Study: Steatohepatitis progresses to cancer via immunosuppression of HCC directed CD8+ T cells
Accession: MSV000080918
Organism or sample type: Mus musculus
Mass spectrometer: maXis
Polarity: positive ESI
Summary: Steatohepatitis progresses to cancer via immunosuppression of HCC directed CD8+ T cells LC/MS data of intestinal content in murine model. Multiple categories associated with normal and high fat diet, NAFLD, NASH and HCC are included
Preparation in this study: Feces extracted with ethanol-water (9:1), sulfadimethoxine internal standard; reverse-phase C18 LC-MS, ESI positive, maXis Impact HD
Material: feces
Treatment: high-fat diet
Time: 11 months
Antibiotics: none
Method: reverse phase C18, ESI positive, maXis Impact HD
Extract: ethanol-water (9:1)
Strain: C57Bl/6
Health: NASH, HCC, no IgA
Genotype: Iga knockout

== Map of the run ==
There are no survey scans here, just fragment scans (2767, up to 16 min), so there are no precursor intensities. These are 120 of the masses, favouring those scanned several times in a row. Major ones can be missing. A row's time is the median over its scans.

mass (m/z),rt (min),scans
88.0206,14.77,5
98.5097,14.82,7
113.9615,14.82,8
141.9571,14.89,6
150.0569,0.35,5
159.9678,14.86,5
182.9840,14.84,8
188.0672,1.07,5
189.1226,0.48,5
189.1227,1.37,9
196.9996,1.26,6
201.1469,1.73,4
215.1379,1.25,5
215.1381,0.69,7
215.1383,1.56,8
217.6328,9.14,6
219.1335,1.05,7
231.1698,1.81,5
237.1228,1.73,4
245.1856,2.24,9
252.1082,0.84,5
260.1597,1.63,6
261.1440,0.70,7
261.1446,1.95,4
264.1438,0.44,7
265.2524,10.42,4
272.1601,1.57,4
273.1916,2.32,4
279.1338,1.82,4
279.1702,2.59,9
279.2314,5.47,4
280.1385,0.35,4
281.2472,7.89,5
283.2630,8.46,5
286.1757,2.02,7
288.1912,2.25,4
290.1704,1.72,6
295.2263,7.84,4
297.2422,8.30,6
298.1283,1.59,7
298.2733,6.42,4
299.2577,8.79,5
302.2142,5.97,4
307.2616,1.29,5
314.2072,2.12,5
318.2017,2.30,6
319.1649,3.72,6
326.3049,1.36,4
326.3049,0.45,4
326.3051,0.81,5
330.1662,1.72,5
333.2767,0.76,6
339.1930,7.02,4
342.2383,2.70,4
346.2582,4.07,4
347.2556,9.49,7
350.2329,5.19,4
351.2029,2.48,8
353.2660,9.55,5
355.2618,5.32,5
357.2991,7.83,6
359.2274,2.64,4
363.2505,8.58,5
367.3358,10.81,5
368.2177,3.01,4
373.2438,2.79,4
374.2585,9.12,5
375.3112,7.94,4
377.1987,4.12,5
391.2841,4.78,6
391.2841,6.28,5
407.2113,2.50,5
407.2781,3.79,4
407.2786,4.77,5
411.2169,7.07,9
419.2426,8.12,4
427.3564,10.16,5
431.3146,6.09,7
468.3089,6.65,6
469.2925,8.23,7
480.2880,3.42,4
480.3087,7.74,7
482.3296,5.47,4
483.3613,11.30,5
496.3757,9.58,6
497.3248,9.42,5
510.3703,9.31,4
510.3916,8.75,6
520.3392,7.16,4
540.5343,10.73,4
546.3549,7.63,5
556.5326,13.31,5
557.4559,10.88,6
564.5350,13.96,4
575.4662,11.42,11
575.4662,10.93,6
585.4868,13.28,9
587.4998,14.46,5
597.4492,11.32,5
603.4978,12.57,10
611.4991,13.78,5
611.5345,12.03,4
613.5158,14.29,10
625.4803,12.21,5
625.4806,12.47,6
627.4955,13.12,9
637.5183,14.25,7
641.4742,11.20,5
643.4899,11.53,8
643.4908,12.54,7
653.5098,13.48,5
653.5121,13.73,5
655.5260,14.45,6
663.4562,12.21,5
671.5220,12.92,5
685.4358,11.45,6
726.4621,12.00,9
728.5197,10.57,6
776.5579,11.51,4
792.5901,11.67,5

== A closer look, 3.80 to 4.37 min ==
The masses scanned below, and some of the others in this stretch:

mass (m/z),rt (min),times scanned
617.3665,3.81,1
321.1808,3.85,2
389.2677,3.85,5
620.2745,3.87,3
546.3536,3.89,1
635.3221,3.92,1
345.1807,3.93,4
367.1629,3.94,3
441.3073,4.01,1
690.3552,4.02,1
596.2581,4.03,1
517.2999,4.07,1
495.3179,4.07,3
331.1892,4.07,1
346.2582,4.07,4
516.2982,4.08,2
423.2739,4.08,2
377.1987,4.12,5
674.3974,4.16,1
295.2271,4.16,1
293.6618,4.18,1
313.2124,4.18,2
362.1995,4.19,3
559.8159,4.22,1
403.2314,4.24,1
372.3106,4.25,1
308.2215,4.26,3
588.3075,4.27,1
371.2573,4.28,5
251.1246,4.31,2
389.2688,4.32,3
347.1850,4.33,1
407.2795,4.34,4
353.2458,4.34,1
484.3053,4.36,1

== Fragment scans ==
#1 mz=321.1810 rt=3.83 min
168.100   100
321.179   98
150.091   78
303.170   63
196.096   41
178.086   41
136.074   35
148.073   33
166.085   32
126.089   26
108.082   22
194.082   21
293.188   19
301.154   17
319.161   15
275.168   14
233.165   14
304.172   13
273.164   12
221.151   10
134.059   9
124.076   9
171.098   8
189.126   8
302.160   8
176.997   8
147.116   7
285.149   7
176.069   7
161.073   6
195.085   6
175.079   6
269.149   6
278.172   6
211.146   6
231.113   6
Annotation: C17H25N2O4+; most likely C17H24N2O4 as [M+H]+. No structure assigned.
Peak formulas, by exact mass:
  124.076: C7H10NO+ (C10H15NO3 lost)
  134.059: C8H8NO+ (C9H17NO3 lost)
  136.074: C8H10NO+ (C9H15NO3 lost)
  147.116: C11H15+ (C6H10N2O4 lost)
  150.091: C9H12NO+ (C8H13NO3 lost)
  166.085: C9H12NO2+ (C8H13NO2 lost)
  168.100: C9H14NO2+ (C8H11NO2 lost)
  176.069: C10H10NO2+ (C7H15NO2 lost)
  178.086: C10H12NO2+ (C7H13NO2 lost)
  189.126: C13H17O+ (C4H8N2O3 lost)
  196.096: C10H14NO3+ (C7H11NO lost)
  211.146: C16H19+ (CH6N2O4 lost)
  221.151: C14H21O2+ (C3H4N2O2 lost)
  233.165: C14H21N2O+ (C3H4O3 lost)
  269.149: C13H21N2O4+ (C4H4 lost)
  278.172: C16H24NO3+ (HNCO lost)
  303.170: C17H23N2O3+ (H2O lost)
  321.179: C17H25N2O4+ (precursor)

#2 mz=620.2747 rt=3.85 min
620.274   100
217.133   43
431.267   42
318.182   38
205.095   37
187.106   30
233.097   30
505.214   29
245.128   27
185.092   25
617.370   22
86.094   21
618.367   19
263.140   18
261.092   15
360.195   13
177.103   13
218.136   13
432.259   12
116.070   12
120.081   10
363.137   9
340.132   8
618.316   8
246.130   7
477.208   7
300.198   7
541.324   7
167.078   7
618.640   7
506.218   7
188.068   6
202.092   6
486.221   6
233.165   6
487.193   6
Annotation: C29H42N5O8S+; most likely C29H41N5O8S as [M+H]+. No structure assigned. Likely class: Polypeptides. A better scan would help confirm this.
Peak formulas, by exact mass:
  116.070: C5H10NO2+
  120.081: C8H10N+
  185.092: C8H13N2O3+
  187.106: C8H15N2O3+
  202.092: C6H12N5O3+
  205.095: C11H13N2O2+
  217.133: C13H17N2O+
  245.128: C14H17N2O2+
  300.198: C16H30NO2S+
  487.193: C27H27N4O5+
  620.274: C29H42N5O8S+ (precursor)
Possible structures for C29H41N5O8S [M+H]+ (probability):
  CSCCC(NC(=O)C(N)CCC(=O)O)C(=O)N1CCCC1C(=O)NC(Cc1ccccc1)C(=O)N1CCCC1C(=O)O (in silico), p=0.21
  none of these, p=0.79

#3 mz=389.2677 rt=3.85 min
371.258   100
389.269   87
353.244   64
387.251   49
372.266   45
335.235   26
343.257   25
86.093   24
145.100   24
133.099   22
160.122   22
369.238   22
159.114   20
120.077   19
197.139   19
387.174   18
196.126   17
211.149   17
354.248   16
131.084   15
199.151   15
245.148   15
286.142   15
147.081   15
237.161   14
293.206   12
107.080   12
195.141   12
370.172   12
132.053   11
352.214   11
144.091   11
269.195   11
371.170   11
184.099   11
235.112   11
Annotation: [M+H]+ of C24H36O4; a weak lead is 3,12-Diketocholanic acid, CC(CCC(=O)O)C1CCC2C3CCC4CC(=O)CCC4(C)C3CC(=O)C12C or something close to it.

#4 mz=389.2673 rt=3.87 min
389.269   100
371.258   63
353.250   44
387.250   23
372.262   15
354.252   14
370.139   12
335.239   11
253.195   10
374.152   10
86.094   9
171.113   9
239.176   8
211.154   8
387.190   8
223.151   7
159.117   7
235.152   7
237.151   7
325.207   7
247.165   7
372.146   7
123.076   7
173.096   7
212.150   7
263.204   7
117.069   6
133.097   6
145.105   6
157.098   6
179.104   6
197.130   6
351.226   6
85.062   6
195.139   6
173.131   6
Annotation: C24H37O4+; most likely C24H36O4 as [M+H]+. No structure assigned.

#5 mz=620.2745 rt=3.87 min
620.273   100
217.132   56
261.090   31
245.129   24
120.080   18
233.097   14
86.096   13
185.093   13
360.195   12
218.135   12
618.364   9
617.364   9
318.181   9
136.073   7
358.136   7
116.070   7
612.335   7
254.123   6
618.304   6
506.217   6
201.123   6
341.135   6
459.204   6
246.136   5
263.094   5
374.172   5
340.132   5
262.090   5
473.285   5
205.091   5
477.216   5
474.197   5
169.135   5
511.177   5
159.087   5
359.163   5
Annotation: C29H42N5O8S+; most likely C29H41N5O8S as [M+H]+. No structure assigned. Likely class: Polypeptides. A better scan would help confirm this.
Peak formulas, by exact mass:
  86.096: C5H12N+
  116.070: C5H10NO2+
  120.080: C8H10N+
  159.087: C5H11N4O2+
  185.093: C11H11N3+•
  201.123: C9H17N2O3+
  205.091: C6H13N4O4+
  217.132: C13H17N2O+
  246.136: C9H20N5OS+
  620.273: C29H42N5O8S+ (precursor)
Possible structures for C29H41N5O8S [M+H]+ (probability):
  CSCCC(NC(=O)C(N)CCC(=O)O)C(=O)N1CCCC1C(=O)NC(Cc1ccccc1)C(=O)N1CCCC1C(=O)O (in silico), p=0.19
  none of these, p=0.81

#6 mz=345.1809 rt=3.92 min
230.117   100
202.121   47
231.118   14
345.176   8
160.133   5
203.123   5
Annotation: C19H25N2O4+; most likely C19H24N2O4 as [M+H]+. No structure assigned.
Peak formulas, by exact mass:
  160.133: C8H18NO2+ (C11H7NO2 lost)
  202.121: C13H16NO+ (C6H9NO3 lost)
  230.117: C14H16NO2+ (C5H9NO2 lost)
  345.176: C19H25N2O4+ (precursor)
Possible structures for C19H24N2O4 [M+H]+ (probability):
  CC(C)C(NC(=O)C=Cc1ccccc1)C(=O)N1CCCC1C(=O)O, p=0.16
  O=C(O)C1CCCN1C(=O)C1CCCN1C(=O)CCc1ccccc1 (in silico), p=0.07
  none of these, p=0.77

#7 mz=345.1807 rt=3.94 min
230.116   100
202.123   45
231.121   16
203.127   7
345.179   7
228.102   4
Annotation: C19H25N2O4+; most likely C19H24N2O4 as [M+H]+. No structure assigned.
Peak formulas, by exact mass:
  202.123: C13H16NO+ (C6H9NO3 lost)
  228.102: C14H14NO2+ (C5H11NO2 lost)
  230.116: C14H16NO2+ (C5H9NO2 lost)
  345.179: C19H25N2O4+ (precursor)
Possible structures for C19H24N2O4 [M+H]+ (probability):
  CC(C)C(NC(=O)C=Cc1ccccc1)C(=O)N1CCCC1C(=O)O, p=0.16
  O=C(O)C1CCCN1C(=O)C1CCCN1C(=O)CCc1ccccc1 (in silico), p=0.07
  none of these, p=0.77

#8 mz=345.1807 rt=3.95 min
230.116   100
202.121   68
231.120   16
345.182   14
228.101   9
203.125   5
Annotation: C19H25N2O4+; most likely C19H24N2O4 as [M+H]+. No structure assigned.
Peak formulas, by exact mass:
  202.121: C13H16NO+ (C6H9NO3 lost)
  228.101: C14H14NO2+ (C5H11NO2 lost)
  230.116: C14H16NO2+ (C5H9NO2 lost)
  345.182: C19H25N2O4+ (precursor)
Possible structures for C19H24N2O4 [M+H]+ (probability):
  CC(C)C(NC(=O)C=Cc1ccccc1)C(=O)N1CCCC1C(=O)O, p=0.16
  O=C(O)C1CCCN1C(=O)C1CCCN1C(=O)CCc1ccccc1 (in silico), p=0.07
  none of these, p=0.77

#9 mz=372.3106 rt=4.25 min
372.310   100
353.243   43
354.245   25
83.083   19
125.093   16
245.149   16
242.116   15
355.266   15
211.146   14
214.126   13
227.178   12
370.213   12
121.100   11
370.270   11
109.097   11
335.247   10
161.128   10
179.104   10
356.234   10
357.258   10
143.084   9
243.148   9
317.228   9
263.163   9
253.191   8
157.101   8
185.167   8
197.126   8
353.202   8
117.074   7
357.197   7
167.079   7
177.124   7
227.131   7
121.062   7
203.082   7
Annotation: By mass alone: 157.101 C12H13+.

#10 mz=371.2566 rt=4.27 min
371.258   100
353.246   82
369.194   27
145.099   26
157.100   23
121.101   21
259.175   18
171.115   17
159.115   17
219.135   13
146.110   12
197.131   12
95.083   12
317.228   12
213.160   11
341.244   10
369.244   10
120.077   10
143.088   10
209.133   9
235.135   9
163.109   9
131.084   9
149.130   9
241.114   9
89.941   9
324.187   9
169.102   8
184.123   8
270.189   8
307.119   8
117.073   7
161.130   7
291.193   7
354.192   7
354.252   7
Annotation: Ion formula C24H35O3+; adduct and structure open. May be an in-source fragment.
Peak formulas, by exact mass:
  121.101: C9H13+
  131.084: C10H11+
  149.130: C11H17+
  157.100: C12H13+
  159.115: C12H15+
  163.109: C11H15O+
  171.115: C13H15+
  197.131: C15H17+ (C9H18O3 lost)
  209.133: C16H17+ (C8H18O3 lost)
  219.135: C14H19O2+ (C10H16O lost)
  291.193: C18H27O3+ (C6H8 lost)
  341.244: C23H33O2+ (CH2O lost)
  353.246: C24H33O2+ (H2O lost)
  371.258: C24H35O3+ (precursor)

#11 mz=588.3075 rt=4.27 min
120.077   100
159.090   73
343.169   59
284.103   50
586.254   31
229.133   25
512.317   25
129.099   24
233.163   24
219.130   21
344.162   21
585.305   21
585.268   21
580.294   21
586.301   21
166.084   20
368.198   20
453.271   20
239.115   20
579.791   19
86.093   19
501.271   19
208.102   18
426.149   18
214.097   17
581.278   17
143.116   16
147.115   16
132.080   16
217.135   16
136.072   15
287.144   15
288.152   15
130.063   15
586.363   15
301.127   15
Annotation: By mass alone: 159.090 C10H11N2+, 132.080 C9H10N+. Often a marker: 159.090 (tryptophan immonium); isomers are possible.

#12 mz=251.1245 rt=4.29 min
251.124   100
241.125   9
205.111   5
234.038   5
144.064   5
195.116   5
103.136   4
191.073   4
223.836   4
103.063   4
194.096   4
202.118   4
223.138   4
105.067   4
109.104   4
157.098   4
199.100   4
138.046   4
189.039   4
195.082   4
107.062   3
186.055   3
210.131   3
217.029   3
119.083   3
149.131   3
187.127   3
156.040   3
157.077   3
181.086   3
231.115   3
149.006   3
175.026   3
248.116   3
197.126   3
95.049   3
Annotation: Ion formula probably C12H20NaO4+.

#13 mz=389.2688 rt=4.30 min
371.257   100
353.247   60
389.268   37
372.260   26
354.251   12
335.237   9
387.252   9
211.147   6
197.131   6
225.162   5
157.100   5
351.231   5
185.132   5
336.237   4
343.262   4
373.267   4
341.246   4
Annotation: Ion formula C24H37O4+; adduct and structure open. Likely class: Steroids and steroid derivatives.
Peak formulas, by exact mass:
  157.100: C12H13+
  185.132: C14H17+
  197.131: C15H17+ (C9H20O4 lost)
  211.147: C16H19+ (C8H18O4 lost)
  225.162: C17H21+ (C7H16O4 lost)
  335.237: C24H31O+ (3 H2O lost)
  341.246: C23H33O2+ (CH4O2 lost)
  343.262: C23H35O2+ (CH2O2 lost)
  353.247: C24H33O2+ (2 H2O lost)
  371.257: C24H35O3+ (H2O lost)
  389.268: C24H37O4+ (precursor)

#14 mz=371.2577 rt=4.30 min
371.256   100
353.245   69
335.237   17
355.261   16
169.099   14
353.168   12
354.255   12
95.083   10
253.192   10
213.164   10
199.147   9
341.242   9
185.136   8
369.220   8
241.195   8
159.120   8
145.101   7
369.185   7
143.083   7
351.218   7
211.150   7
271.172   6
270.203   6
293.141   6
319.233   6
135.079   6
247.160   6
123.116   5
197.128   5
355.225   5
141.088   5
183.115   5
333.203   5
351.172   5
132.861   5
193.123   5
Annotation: Ion formula C24H35O3+; adduct and structure open. May be an in-source fragment.
Peak formulas, by exact mass:
  123.116: C9H15+
  135.079: C9H11O+
  145.101: C11H13+
  169.099: C13H13+
  183.115: C14H15+ (C10H20O3 lost)
  199.147: C15H19+ (C9H16O3 lost)
  213.164: C16H21+ (C8H14O3 lost)
  241.195: C18H25+ (C6H10O3 lost)
  253.192: C19H25+ (C5H10O3 lost)
  335.237: C24H31O+ (2 H2O lost)
  353.245: C24H33O2+ (H2O lost)
  354.255: C24H34O2+•
  355.225: C23H31O3+ (CH4 lost)
  371.256: C24H35O3+ (precursor)

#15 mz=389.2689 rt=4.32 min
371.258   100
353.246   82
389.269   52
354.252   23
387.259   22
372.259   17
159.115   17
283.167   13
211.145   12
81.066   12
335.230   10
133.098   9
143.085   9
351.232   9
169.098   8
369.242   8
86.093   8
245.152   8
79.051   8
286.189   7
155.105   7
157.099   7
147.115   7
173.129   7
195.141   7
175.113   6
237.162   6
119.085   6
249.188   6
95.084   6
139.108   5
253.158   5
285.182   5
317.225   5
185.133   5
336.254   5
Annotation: Ion formula C24H37O4+; adduct and structure open. Likely class: Steroids and steroid derivatives.
Peak formulas, by exact mass:
  95.084: C7H11+
  119.085: C9H11+
  143.085: C11H11+
  155.105: C9H15O2+
  157.099: C12H13+
  211.145: C16H19+ (C8H18O4 lost)
  245.152: C16H21O2+ (C8H16O2 lost)
  285.182: C19H25O2+ (C5H12O2 lost)
  317.225: C24H29+
  353.246: C24H33O2+ (2 H2O lost)
  371.258: C24H35O3+ (H2O lost)
  389.269: C24H37O4+ (precursor)
Possible structures (probability):
  3beta-Hydroxy-11-oxo-5beta-chol-8-en-24-oic Acid, CC(CCC(=O)O)C1CCC2C3=C(C(=O)CC21C)C1(C)CCC(O)CC1CC3 as [M+H]+, p=0.04
  3,12-Diketocholanic acid, CC(CCC(=O)O)C1CCC2C3CCC4CC(=O)CCC4(C)C3CC(=O)C12C as [M+H]+, p=0.04
  3beta,7alpha,12alpha-Trihydroxychol-5-en-24-oic Acid, CC(CCC(=O)O)C1CCC2C3C(O)C=C4CC(O)CCC4(C)C3CC(O)C12C as [M+H-H2O]+, p=0.03
  none of these, p=0.89

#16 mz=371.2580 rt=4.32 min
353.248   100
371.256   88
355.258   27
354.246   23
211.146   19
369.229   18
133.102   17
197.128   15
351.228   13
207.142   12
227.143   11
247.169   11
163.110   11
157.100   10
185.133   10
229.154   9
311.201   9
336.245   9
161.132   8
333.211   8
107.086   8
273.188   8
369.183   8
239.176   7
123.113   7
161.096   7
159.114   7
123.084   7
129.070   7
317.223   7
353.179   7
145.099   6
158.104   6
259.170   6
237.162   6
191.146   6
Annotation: Ion formula C24H35O3+; adduct and structure open. Likely class: Steroids and steroid derivatives. May be an in-source fragment.
Peak formulas, by exact mass:
  129.070: C10H9+
  157.100: C12H13+
  161.096: C11H13O+
  161.132: C12H17+
  163.110: C11H15O+
  185.133: C14H17+ (C10H18O3 lost)
  211.146: C16H19+ (C8H16O3 lost)
  227.143: C16H19O+ (C8H16O2 lost)
  237.162: C18H21+ (C6H14O3 lost)
  239.176: C18H23+ (C6H12O3 lost)
  247.169: C16H23O2+ (C8H12O lost)
  311.201: C21H27O2+ (C3H8O lost)
  317.223: C24H29+ (3 H2O lost)
  353.248: C24H33O2+ (H2O lost)
  371.256: C24H35O3+ (precursor)

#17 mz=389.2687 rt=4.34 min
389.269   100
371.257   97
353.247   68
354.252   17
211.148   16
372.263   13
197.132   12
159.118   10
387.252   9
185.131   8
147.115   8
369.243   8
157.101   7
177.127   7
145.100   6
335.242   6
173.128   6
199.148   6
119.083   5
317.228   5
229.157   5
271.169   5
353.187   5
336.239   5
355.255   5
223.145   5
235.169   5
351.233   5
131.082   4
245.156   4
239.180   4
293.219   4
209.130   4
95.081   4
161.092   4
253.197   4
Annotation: Ion formula C24H37O4+; adduct and structure open.
Peak formulas, by exact mass:
  145.100: C11H13+
  147.115: C11H15+
  157.101: C12H13+
  177.127: C12H17O+
  185.131: C14H17+
  197.132: C15H17+ (C9H20O4 lost)
  199.148: C15H19+ (C9H18O4 lost)
  209.130: C16H17+
  211.148: C16H19+ (C8H18O4 lost)
  229.157: C16H21O+ (C8H16O3 lost)
  235.169: C15H23O2+ (C9H14O2 lost)
  239.180: C18H23+ (C6H14O4 lost)
  271.169: C18H23O2+ (C6H14O2 lost)
  353.247: C24H33O2+ (2 H2O lost)
  371.257: C24H35O3+ (H2O lost)
  389.269: C24H37O4+ (precursor)

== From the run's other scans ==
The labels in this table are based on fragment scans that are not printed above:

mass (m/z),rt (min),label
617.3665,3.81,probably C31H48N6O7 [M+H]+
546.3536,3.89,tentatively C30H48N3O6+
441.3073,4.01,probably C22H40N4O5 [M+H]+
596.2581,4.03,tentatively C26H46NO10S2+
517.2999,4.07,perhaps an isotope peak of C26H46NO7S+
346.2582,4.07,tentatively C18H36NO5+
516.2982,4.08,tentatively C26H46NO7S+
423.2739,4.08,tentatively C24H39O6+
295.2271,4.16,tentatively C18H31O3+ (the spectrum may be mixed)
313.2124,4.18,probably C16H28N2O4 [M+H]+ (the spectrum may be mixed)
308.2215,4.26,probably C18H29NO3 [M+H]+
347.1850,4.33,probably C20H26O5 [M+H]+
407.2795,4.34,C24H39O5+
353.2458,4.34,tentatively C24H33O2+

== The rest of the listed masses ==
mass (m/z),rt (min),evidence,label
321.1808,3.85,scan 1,probably C17H24N2O4 [M+H]+
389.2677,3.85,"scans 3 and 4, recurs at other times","tentatively 3,12-Diketocholanic acid or an isomer, C24H36O4 [M+H]+ (perhaps background, or a peak's tail)"
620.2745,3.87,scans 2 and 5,probably C29H41N5O8S [M+H]+
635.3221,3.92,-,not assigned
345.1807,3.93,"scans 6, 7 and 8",probably C19H24N2O4 [M+H]+
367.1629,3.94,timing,probably [M+Na]+ of the molecule that gives 345.1807 (C19H24N2O4)
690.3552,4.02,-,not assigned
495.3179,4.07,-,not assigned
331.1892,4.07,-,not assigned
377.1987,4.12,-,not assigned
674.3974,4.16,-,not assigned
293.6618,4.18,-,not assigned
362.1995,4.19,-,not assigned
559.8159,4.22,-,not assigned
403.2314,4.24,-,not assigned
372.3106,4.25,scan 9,not assigned
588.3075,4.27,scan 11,not assigned
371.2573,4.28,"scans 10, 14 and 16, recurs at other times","C24H35O3+ (perhaps background, or a peak's tail)"
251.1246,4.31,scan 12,tentatively C12H20NaO4+
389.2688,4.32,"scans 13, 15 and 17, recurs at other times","C24H37O4+ (perhaps background, or a peak's tail)"
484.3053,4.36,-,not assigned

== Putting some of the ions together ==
- At 3.93 min, 2 masses probably come from one molecule, C19H24N2O4: 345.1807 [M+H]+ and 367.1629 [M+Na]+.